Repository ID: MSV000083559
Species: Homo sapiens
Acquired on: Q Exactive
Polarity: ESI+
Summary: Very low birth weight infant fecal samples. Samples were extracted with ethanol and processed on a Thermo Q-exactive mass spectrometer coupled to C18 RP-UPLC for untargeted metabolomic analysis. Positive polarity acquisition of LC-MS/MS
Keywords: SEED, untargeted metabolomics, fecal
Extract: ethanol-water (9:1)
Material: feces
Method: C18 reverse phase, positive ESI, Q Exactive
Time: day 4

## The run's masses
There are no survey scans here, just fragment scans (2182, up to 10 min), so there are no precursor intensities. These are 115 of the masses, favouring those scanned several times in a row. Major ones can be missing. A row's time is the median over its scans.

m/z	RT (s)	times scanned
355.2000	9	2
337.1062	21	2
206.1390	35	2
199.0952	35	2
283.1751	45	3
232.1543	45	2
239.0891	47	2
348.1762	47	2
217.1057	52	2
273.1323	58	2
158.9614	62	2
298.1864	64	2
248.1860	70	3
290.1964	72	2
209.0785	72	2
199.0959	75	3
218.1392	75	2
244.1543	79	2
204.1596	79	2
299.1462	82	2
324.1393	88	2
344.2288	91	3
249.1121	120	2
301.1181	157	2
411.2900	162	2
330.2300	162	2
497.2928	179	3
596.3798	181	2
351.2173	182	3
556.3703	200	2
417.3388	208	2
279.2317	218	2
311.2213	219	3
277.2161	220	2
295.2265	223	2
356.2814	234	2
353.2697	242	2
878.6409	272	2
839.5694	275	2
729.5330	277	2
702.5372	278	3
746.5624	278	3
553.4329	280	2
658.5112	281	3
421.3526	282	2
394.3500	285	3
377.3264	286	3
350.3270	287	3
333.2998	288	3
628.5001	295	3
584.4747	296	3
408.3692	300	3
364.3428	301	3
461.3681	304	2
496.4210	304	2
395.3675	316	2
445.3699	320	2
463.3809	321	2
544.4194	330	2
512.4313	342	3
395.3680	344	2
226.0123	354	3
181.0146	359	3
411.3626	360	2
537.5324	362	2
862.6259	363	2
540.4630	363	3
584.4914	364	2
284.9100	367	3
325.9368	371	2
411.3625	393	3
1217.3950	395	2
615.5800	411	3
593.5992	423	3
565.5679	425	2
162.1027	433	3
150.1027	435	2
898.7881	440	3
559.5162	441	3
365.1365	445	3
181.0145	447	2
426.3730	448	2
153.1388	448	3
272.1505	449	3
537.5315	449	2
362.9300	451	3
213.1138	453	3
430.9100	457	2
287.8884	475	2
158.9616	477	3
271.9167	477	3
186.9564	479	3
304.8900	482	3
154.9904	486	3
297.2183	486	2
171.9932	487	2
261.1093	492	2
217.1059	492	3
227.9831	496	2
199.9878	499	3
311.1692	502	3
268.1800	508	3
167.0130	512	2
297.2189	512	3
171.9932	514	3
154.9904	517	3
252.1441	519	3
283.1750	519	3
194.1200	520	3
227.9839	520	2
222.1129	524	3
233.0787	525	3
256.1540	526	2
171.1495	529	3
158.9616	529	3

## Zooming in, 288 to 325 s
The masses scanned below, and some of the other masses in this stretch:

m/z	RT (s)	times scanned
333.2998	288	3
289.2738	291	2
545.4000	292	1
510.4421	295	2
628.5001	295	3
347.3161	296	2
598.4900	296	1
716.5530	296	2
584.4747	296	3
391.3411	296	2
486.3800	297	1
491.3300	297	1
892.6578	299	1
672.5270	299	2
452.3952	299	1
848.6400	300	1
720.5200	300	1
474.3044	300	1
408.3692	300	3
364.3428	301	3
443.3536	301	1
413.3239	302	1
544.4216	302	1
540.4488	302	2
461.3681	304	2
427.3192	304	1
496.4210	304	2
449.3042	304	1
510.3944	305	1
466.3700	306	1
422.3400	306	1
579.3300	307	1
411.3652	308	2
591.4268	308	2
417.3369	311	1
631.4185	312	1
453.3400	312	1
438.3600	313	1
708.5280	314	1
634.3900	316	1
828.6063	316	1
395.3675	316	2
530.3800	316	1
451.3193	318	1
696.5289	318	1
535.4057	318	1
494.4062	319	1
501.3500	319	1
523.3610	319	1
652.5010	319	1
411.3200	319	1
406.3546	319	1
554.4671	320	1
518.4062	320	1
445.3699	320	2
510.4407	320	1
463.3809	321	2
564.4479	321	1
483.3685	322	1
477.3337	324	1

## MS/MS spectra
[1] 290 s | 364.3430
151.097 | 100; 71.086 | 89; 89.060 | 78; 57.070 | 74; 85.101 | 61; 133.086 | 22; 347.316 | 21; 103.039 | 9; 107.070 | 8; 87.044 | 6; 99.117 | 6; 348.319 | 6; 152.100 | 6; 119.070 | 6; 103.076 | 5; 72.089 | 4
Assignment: Likely formula C20H42O4 ([M+NH4]+, ion C20H46NO4+). Class: Organooxygen compounds.
Chance of each structure for C20H42O4 [M+NH4]+: 2-[2-(2-tetradecoxyethoxy)ethoxy]ethanol, CCCCCCCCCCCCCCOCCOCCOCCO 44% | other 56%
Fragment ions: 57.070 = C4H9+ | 71.086 = C5H11+ | 85.101 = C6H13+ | 87.044 = C4H7O2+ | 99.117 = C7H15+ | 103.039 = C4H7O3+ | 103.076 = C5H11O2+ | 107.070 = C4H11O3+ | 119.070 = C5H11O3+ | 151.097 = C6H15O4+ | 347.316 = C20H43O4+

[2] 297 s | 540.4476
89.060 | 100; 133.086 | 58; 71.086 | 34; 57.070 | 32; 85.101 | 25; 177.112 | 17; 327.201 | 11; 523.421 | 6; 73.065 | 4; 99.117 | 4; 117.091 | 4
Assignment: Likely formula C28H58O8 ([M+NH4]+, ion C28H62NO8+). Class: Organooxygen compounds.
Chance of each structure for C28H58O8 [M+NH4]+: CCCCCCCCCCCCCCOCCOCCOCCOCCOCCOCCOCCO 48% | other 52%
Fragment ions: 57.070 = C4H9+ | 71.086 = C5H11+ | 73.065 = C4H9O+ | 85.101 = C6H13+ | 99.117 = C7H15+ | 117.091 = C6H13O2+ | 327.201 = C14H31O8+ | 523.421 = C28H59O8+

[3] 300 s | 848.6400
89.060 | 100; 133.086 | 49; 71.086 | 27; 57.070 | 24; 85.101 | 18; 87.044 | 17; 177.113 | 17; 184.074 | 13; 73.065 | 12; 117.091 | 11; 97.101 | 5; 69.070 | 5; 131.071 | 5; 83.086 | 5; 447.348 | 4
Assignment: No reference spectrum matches. No formula scored well. Fragments with one fitting formula: 97.101 C7H13+, 89.060 C4H9O2+, 87.044 C4H7O2+, 85.101 C6H13+, 73.065 C4H9O+, 71.086 C5H11+, 69.070 C5H9+, 57.070 C4H9+.

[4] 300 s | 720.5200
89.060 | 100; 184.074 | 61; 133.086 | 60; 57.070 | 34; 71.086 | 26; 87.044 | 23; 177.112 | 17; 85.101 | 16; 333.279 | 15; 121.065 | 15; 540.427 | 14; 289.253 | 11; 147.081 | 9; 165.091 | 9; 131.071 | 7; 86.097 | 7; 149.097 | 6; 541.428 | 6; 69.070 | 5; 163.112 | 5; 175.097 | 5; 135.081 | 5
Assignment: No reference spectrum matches. Candidate ion formulas, none certain: C38H75NO9P+ 0.54. If right, neutral C38H74NO9P, [M+H]+. Under C38H75NO9P+: assigned ions: 540.427 C31H58NO6+, 333.279 C22H37O2+, 289.253 C20H33O+, 184.074 C5H15NO4P+, 175.097 C8H15O4+, 165.091 C10H13O2+, 163.112 C11H15O+, 149.097 C10H13O+, 147.081 C10H11O+, 135.081 C9H11O+, 131.071 C6H11O3+, 121.065 C8H9O+, 87.044 C4H7O2+, 86.097 C5H12N+, 85.101 C6H13+, 71.086 C5H11+, 69.070 C5H9+, 57.070 C4H9+.

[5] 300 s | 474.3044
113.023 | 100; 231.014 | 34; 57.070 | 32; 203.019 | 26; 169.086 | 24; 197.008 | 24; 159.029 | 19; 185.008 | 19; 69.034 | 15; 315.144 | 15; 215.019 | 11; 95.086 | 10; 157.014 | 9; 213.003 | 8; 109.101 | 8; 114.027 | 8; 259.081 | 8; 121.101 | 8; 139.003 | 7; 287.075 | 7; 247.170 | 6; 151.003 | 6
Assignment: Best ion formula, uncertain: C24H44NO8+. A better scan would help confirm this.
Chance of each structure for C24H40O8 [M+NH4]+: CC(C)COC(=O)C1C(C(=O)OCC(C)C)C(C(=O)OCC(C)C)C1C(=O)OCC(C)C 8% | CCCCOC(=O)C1C(C(=O)OCCCC)C(C(=O)OCCCC)C1C(=O)OCCCC (in silico) 3% | other 89%
Fragment ions: 57.070 = C4H9+ | 69.034 = C4H5O+ | 95.086 = C7H11+ | 109.101 = C8H13+ | 113.023 = C5H5O3+ | 121.101 = C9H13+ | 157.014 = C6H5O5+ | 159.029 = C6H7O5+ | 169.086 = C9H13O3+ | 185.008 = C7H5O6+ | 197.008 = C8H5O6+ | 203.019 = C7H7O7+ | 213.003 = C8H5O7+ | 215.019 = C8H7O7+ | 231.014 = C8H7O8+ | 247.170 = C16H23O2+ | 259.081 = C11H15O7+ | 315.144 = C15H23O7+

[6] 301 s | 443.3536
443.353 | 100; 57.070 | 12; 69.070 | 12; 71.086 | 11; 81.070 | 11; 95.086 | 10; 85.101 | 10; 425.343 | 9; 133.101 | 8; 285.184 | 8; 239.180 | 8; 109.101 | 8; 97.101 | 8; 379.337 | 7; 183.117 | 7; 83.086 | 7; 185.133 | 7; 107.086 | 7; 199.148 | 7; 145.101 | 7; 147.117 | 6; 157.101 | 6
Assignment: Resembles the [M+H-H2O]+ spectrum of cholestan-6-oxo-3,5-diol (LMST01010126) (CC(C)CCCC(C)C1CCC2C3CC(=O)C4(O)CC(O)CCC4(C)C3CCC12C, m/z 401.3414); the precursor differs by +C2H2O. That gives C29H47O3+. Treat the relationship as a lead only.
Fragment ions: 57.070 = C4H9+ | 69.070 = C5H9+ | 71.086 = C5H11+ | 81.070 = C6H9+ | 83.086 = C6H11+ | 95.086 = C7H11+ | 97.101 = C7H13+ | 107.086 = C8H11+ | 109.101 = C8H13+ | 133.101 = C10H13+ | 145.101 = C11H13+ | 147.117 = C11H15+ | 157.101 = C12H13+ | 185.133 = C14H17+ | 199.148 = C15H19+ | 425.343 = C29H45O2+ | 443.353 = C29H47O3+ (precursor)

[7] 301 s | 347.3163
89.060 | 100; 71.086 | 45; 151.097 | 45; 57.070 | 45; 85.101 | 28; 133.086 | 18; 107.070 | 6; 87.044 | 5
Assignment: Elutes with scan 1, and together they fit one molecule, C20H42O4, as [M+NH4]+ there and [M+H]+ here. Likely 2-[2-(2-tetradecoxyethoxy)ethoxy]ethanol, CCCCCCCCCCCCCCOCCOCCOCCO or a close isomer (C20H42O4, [M+H]+). Class: Organooxygen compounds.
Fragment ions: 57.070 = C4H9+ | 71.086 = C5H11+ | 85.101 = C6H13+ | 87.044 = C4H7O2+ | 107.070 = C4H11O3+ | 151.097 = C6H15O4+

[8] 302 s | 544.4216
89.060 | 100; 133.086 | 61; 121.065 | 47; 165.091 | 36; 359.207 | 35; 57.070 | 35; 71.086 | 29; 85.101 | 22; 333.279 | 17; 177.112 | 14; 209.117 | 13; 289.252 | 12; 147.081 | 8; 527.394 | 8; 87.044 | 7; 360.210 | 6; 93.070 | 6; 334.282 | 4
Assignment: Ion formula C30H58NO7+; adduct and structure open. Class: Benzene and substituted derivatives.
Fragment ions: 57.070 = C4H9+ | 71.086 = C5H11+ | 85.101 = C6H13+ | 87.044 = C4H7O2+ | 93.070 = C7H9+ | 121.065 = C8H9O+ | 147.081 = C10H11O+ | 165.091 = C10H13O2+ | 209.117 = C12H17O3+ | 289.252 = C20H33O+ | 359.207 = C18H31O7+ | 527.394 = C30H55O7+

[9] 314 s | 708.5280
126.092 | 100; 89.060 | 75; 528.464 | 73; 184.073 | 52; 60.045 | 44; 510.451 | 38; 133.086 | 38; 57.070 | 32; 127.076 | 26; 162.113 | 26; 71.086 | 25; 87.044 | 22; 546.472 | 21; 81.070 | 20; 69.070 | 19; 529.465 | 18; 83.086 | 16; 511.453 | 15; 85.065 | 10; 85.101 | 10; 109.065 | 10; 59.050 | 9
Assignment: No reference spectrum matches. Candidate ion formulas, none certain: C37H74NO11+ 0.38. Losses from the precursor: C6H12O6 to 528.464. Fragments with one fitting formula: 89.060 C4H9O2+, 87.044 C4H7O2+, 85.101 C6H13+, 83.086 C6H11+, 81.070 C6H9+, 71.086 C5H11+, 69.070 C5H9+, 60.045 C2H6NO+, 59.050 C3H7O+, 57.070 C4H9+.

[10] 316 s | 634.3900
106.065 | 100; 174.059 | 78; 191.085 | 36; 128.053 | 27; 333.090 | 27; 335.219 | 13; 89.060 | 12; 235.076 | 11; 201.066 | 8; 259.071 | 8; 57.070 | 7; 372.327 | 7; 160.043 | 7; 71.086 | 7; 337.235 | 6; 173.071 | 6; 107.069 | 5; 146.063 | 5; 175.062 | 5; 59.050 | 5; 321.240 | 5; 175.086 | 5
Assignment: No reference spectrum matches. No formula scored well. Fragments with one fitting formula: 106.065 C7H8N+, 89.060 C4H9O2+, 71.086 C5H11+, 59.050 C3H7O+, 57.070 C4H9+.

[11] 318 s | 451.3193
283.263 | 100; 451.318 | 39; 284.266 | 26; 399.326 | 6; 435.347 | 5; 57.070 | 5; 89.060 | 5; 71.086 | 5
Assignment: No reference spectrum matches. Candidate ion formulas, none certain: C23H48O6P+ 0.20. Fragments with one fitting formula: 57.070 C4H9+.

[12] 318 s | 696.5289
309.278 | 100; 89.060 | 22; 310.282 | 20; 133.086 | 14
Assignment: [M+NH4]+ of C36H70O11; a weak lead is CCCCCCCCC=CCCCCCCCC(=O)OCCOCCOCCOCCOCCOCCOCCOCCOCCO or something close to it. Class: Fatty Acyls.
Fragment ions: 89.060 = C4H9O2+ | 133.086 = C6H13O3+ | 309.278 = C20H37O2+

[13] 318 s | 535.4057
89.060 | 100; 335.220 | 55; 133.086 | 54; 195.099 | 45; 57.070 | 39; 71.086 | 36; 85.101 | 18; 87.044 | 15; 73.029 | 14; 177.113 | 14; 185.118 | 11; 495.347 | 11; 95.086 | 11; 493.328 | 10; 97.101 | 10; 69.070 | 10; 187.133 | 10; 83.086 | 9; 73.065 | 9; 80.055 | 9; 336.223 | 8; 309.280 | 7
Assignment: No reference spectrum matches. No formula scored well. Fragments with one fitting formula: 97.101 C7H13+, 95.086 C7H11+, 89.060 C4H9O2+, 87.044 C4H7O2+, 85.101 C6H13+, 83.086 C6H11+, 73.065 C4H9O+, 73.029 C3H5O2+, 71.086 C5H11+, 69.070 C5H9+, 57.070 C4H9+.

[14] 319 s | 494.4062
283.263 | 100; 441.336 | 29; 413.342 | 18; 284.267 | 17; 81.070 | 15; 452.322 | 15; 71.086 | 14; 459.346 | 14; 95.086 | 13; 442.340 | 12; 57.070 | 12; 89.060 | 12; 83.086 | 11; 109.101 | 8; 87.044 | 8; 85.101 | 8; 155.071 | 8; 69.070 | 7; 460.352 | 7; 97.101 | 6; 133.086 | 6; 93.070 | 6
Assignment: Likely formula C26H52O7 ([M+NH4]+, ion C26H56NO7+). Some main peaks are unassigned, so the spectrum may be mixed.

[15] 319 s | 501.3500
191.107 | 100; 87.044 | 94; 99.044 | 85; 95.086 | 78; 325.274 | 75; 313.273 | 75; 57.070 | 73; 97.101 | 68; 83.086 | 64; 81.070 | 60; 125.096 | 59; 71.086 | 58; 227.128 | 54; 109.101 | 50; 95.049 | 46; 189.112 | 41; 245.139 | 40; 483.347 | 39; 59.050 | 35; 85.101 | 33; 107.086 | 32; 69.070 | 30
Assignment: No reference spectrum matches. No formula scored well. Fragments with one fitting formula: 109.101 C8H13+, 107.086 C8H11+, 97.101 C7H13+, 95.086 C7H11+, 95.049 C6H7O+, 87.044 C4H7O2+, 85.101 C6H13+, 83.086 C6H11+, 81.070 C6H9+, 71.086 C5H11+, 69.070 C5H9+, 59.050 C3H7O+, 57.070 C4H9+.

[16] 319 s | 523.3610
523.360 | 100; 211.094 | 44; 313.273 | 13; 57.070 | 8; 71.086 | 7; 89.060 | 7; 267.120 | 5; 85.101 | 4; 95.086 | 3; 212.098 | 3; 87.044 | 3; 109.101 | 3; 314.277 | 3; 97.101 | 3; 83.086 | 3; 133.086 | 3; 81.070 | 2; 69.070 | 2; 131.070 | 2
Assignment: Best ion formula, uncertain: C28H52NaO7+.
Fragment ions: 57.070 = C4H9+ | 69.070 = C5H9+ | 71.086 = C5H11+ | 81.070 = C6H9+ | 83.086 = C6H11+ | 85.101 = C6H13+ | 87.044 = C4H7O2+ | 95.086 = C7H11+ | 97.101 = C7H13+ | 109.101 = C8H13+ | 131.070 = C6H11O3+ | 211.094 = C9H16NaO4+ | 267.120 = C12H20NaO5+ | 313.273 = C19H37O3+ | 523.360 = C28H52NaO7+ (precursor)

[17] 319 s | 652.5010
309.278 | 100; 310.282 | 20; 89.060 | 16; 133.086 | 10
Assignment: [M+NH4]+ of C34H66O10; a weak lead is CCCCCCCCC=CCCCCCCCC(=O)OCCOCCOCCOCCOCCOCCOCCOCCO or something close to it. Class: Fatty Acyls.
Fragment ions: 309.278 = C20H37O2+

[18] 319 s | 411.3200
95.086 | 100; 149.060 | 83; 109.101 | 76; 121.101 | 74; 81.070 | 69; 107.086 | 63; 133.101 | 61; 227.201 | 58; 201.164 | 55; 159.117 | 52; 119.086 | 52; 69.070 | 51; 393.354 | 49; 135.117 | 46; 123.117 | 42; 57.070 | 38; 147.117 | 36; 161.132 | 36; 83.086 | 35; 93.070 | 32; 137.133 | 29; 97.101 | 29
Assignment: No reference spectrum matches. Candidate ion formulas, none certain: C23H43N2O4+ 0.18. Fragments with one fitting formula: 161.132 C12H17+, 159.117 C12H15+, 147.117 C11H15+, 137.133 C10H17+, 135.117 C10H15+, 133.101 C10H13+, 123.117 C9H15+, 121.101 C9H13+, 119.086 C9H11+, 109.101 C8H13+, 107.086 C8H11+, 97.101 C7H13+, 95.086 C7H11+, 93.070 C7H9+, 83.086 C6H11+, 81.070 C6H9+, 69.070 C5H9+, 57.070 C4H9+.

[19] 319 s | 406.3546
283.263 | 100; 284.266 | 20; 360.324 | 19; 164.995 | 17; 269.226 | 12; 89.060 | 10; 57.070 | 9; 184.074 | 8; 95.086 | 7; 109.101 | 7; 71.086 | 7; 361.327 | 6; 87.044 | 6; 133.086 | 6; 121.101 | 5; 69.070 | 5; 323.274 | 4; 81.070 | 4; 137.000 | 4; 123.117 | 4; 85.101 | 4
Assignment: Best ion formula, uncertain: C22H48NO5+. A better scan would help confirm this. Some main peaks are unassigned, so the spectrum may be mixed.

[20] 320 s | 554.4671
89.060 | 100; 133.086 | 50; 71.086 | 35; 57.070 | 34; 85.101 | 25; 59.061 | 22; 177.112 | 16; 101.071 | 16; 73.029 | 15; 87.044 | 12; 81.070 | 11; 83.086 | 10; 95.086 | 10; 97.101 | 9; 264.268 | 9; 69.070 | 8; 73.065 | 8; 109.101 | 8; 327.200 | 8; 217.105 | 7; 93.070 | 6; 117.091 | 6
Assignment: Likely formula C29H60O8 ([M+NH4]+, ion C29H64NO8+).
Fragment ions: 57.070 = C4H9+ | 69.070 = C5H9+ | 71.086 = C5H11+ | 73.029 = C3H5O2+ | 73.065 = C4H9O+ | 81.070 = C6H9+ | 83.086 = C6H11+ | 85.101 = C6H13+ | 87.044 = C4H7O2+ | 93.070 = C7H9+ | 95.086 = C7H11+ | 97.101 = C7H13+ | 109.101 = C8H13+ | 117.091 = C6H13O2+ | 264.268 = C18H34N+

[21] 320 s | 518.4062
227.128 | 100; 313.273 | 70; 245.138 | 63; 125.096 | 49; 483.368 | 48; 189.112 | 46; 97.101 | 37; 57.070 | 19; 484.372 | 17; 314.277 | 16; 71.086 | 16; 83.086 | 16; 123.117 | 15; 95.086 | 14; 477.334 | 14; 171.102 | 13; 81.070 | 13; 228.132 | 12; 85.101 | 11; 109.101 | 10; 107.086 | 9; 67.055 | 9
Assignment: Best ion formula, uncertain: C28H56NO7+.
Fragment ions: 57.070 = C4H9+ | 67.055 = C5H7+ | 71.086 = C5H11+ | 81.070 = C6H9+ | 83.086 = C6H11+ | 85.101 = C6H13+ | 95.086 = C7H11+ | 97.101 = C7H13+ | 107.086 = C8H11+ | 109.101 = C8H13+ | 123.117 = C9H15+ | 125.096 = C8H13O+ | 171.102 = C9H15O3+ | 189.112 = C9H17O4+ | 227.128 = C12H19O4+ | 245.138 = C12H21O5+ | 313.273 = C19H37O3+ | 483.368 = C28H51O6+

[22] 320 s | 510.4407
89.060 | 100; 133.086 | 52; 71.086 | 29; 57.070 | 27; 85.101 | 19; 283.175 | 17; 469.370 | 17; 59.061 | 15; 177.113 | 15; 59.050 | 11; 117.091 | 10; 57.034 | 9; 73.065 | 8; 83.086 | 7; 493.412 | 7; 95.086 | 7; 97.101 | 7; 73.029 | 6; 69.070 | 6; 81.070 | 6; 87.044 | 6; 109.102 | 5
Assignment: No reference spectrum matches. No formula scored well. Fragments with one fitting formula: 109.102 C8H13+, 97.101 C7H13+, 95.086 C7H11+, 89.060 C4H9O2+, 87.044 C4H7O2+, 85.101 C6H13+, 83.086 C6H11+, 81.070 C6H9+, 73.065 C4H9O+, 73.029 C3H5O2+, 71.086 C5H11+, 69.070 C5H9+, 59.061 C2H7N2+, 59.050 C3H7O+, 57.070 C4H9+, 57.034 C3H5O+.

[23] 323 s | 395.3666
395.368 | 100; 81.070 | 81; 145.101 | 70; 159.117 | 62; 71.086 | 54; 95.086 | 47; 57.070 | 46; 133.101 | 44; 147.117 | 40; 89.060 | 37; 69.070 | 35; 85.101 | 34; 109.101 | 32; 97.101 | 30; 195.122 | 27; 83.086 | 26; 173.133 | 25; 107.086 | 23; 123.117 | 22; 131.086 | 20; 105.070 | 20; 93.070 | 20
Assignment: Likely formula C29H50O2 ([M+H-2H2O]+, ion C29H47+). Class: Steroids and steroid derivatives.
Fragment ions: 57.070 = C4H9+ | 69.070 = C5H9+ | 71.086 = C5H11+ | 81.070 = C6H9+ | 83.086 = C6H11+ | 85.101 = C6H13+ | 93.070 = C7H9+ | 95.086 = C7H11+ | 97.101 = C7H13+ | 105.070 = C8H9+ | 107.086 = C8H11+ | 109.101 = C8H13+ | 123.117 = C9H15+ | 131.086 = C10H11+ | 133.101 = C10H13+ | 145.101 = C11H13+ | 147.117 = C11H15+ | 159.117 = C12H15+ | 173.133 = C13H17+ | 395.368 = C29H47+ (precursor)

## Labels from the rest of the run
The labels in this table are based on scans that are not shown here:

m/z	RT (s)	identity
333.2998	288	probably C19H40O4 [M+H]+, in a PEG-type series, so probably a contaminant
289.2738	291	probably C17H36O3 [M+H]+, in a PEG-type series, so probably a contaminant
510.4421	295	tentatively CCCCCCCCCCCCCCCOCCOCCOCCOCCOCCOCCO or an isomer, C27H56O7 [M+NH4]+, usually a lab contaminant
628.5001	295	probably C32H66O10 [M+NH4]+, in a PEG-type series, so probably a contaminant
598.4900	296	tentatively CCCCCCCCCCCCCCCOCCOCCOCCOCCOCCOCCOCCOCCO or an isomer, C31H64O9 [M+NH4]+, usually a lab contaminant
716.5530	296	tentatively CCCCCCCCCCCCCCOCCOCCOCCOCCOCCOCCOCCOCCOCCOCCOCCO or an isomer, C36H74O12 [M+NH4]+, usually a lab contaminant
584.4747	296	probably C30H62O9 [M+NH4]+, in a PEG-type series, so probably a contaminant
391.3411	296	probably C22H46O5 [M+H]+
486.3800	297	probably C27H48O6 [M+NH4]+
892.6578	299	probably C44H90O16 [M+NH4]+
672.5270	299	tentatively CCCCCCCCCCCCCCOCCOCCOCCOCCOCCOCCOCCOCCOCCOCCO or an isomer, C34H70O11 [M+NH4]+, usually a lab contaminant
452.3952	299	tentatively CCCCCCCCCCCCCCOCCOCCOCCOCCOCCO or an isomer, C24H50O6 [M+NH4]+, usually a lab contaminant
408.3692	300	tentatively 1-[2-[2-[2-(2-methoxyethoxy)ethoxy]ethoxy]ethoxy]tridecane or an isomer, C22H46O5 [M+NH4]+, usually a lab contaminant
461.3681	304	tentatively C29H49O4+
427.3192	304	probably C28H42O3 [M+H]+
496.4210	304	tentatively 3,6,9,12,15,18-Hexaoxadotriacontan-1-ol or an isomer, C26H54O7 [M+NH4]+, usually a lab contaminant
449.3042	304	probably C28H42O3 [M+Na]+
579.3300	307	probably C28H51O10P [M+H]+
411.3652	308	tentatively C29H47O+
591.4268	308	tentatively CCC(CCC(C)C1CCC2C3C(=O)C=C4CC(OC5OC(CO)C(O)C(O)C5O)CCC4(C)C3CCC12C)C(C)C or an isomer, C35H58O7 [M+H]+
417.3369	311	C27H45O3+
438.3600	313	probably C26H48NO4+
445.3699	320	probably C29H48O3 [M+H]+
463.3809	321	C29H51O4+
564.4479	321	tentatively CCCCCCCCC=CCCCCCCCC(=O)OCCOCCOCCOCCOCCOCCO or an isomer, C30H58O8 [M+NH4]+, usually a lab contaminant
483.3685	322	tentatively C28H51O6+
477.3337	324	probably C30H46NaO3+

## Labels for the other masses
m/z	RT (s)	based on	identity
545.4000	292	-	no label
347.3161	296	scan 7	likely 2-[2-(2-tetradecoxyethoxy)ethoxy]ethanol or an isomer, C20H42O4 [M+H]+, usually a lab contaminant
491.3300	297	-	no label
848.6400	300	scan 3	no label
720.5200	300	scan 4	no label
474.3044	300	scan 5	tentatively C24H44NO8+
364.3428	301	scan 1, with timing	probably [M+NH4]+ of the molecule that gives 347.3161 (likely 2-[2-(2-tetradecoxyethoxy)ethoxy]ethanol or an isomer), usually a lab contaminant
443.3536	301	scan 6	C29H47O3+
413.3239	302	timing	probably [M+Na]+ of the molecule that gives 408.3692 (C22H46O5), usually a lab contaminant
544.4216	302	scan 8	C30H58NO7+
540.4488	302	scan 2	probably C28H58O8 [M+NH4]+, in a PEG-type series, so probably a contaminant
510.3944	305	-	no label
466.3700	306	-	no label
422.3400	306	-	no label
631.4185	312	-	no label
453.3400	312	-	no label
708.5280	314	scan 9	no label
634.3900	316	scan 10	no label
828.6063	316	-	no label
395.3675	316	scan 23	probably C29H50O2 [M+H-2H2O]+
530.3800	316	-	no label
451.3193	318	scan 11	no label
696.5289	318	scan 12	tentatively CCCCCCCCC=CCCCCCCCC(=O)OCCOCCOCCOCCOCCOCCOCCOCCOCCO or an isomer, C36H70O11 [M+NH4]+, usually a lab contaminant
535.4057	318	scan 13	no label
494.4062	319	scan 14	probably C26H52O7 [M+NH4]+ (the spectrum may be mixed)
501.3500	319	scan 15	no label
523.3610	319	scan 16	tentatively C28H52NaO7+
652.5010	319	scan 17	tentatively CCCCCCCCC=CCCCCCCCC(=O)OCCOCCOCCOCCOCCOCCOCCOCCO or an isomer, C34H66O10 [M+NH4]+, usually a lab contaminant
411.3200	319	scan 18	no label
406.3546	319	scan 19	tentatively C22H48NO5+ (the spectrum may be mixed)
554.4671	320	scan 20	probably C29H60O8 [M+NH4]+
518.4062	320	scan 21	tentatively C28H56NO7+
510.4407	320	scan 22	no label

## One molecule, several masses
- At 296 s, 2 masses probably come from one molecule, likely 2-[2-(2-tetradecoxyethoxy)ethoxy]ethanol or an isomer (C20H42O4), usually a lab contaminant: 347.3161 [M+H]+ and 364.3428 [M+NH4]+.
- At 300 s, 2 masses probably come from one molecule, tentatively 1-[2-[2-[2-(2-methoxyethoxy)ethoxy]ethoxy]ethoxy]tridecane or an isomer (C22H46O5), usually a lab contaminant: 408.3692 [M+NH4]+ and 413.3239 [M+Na]+.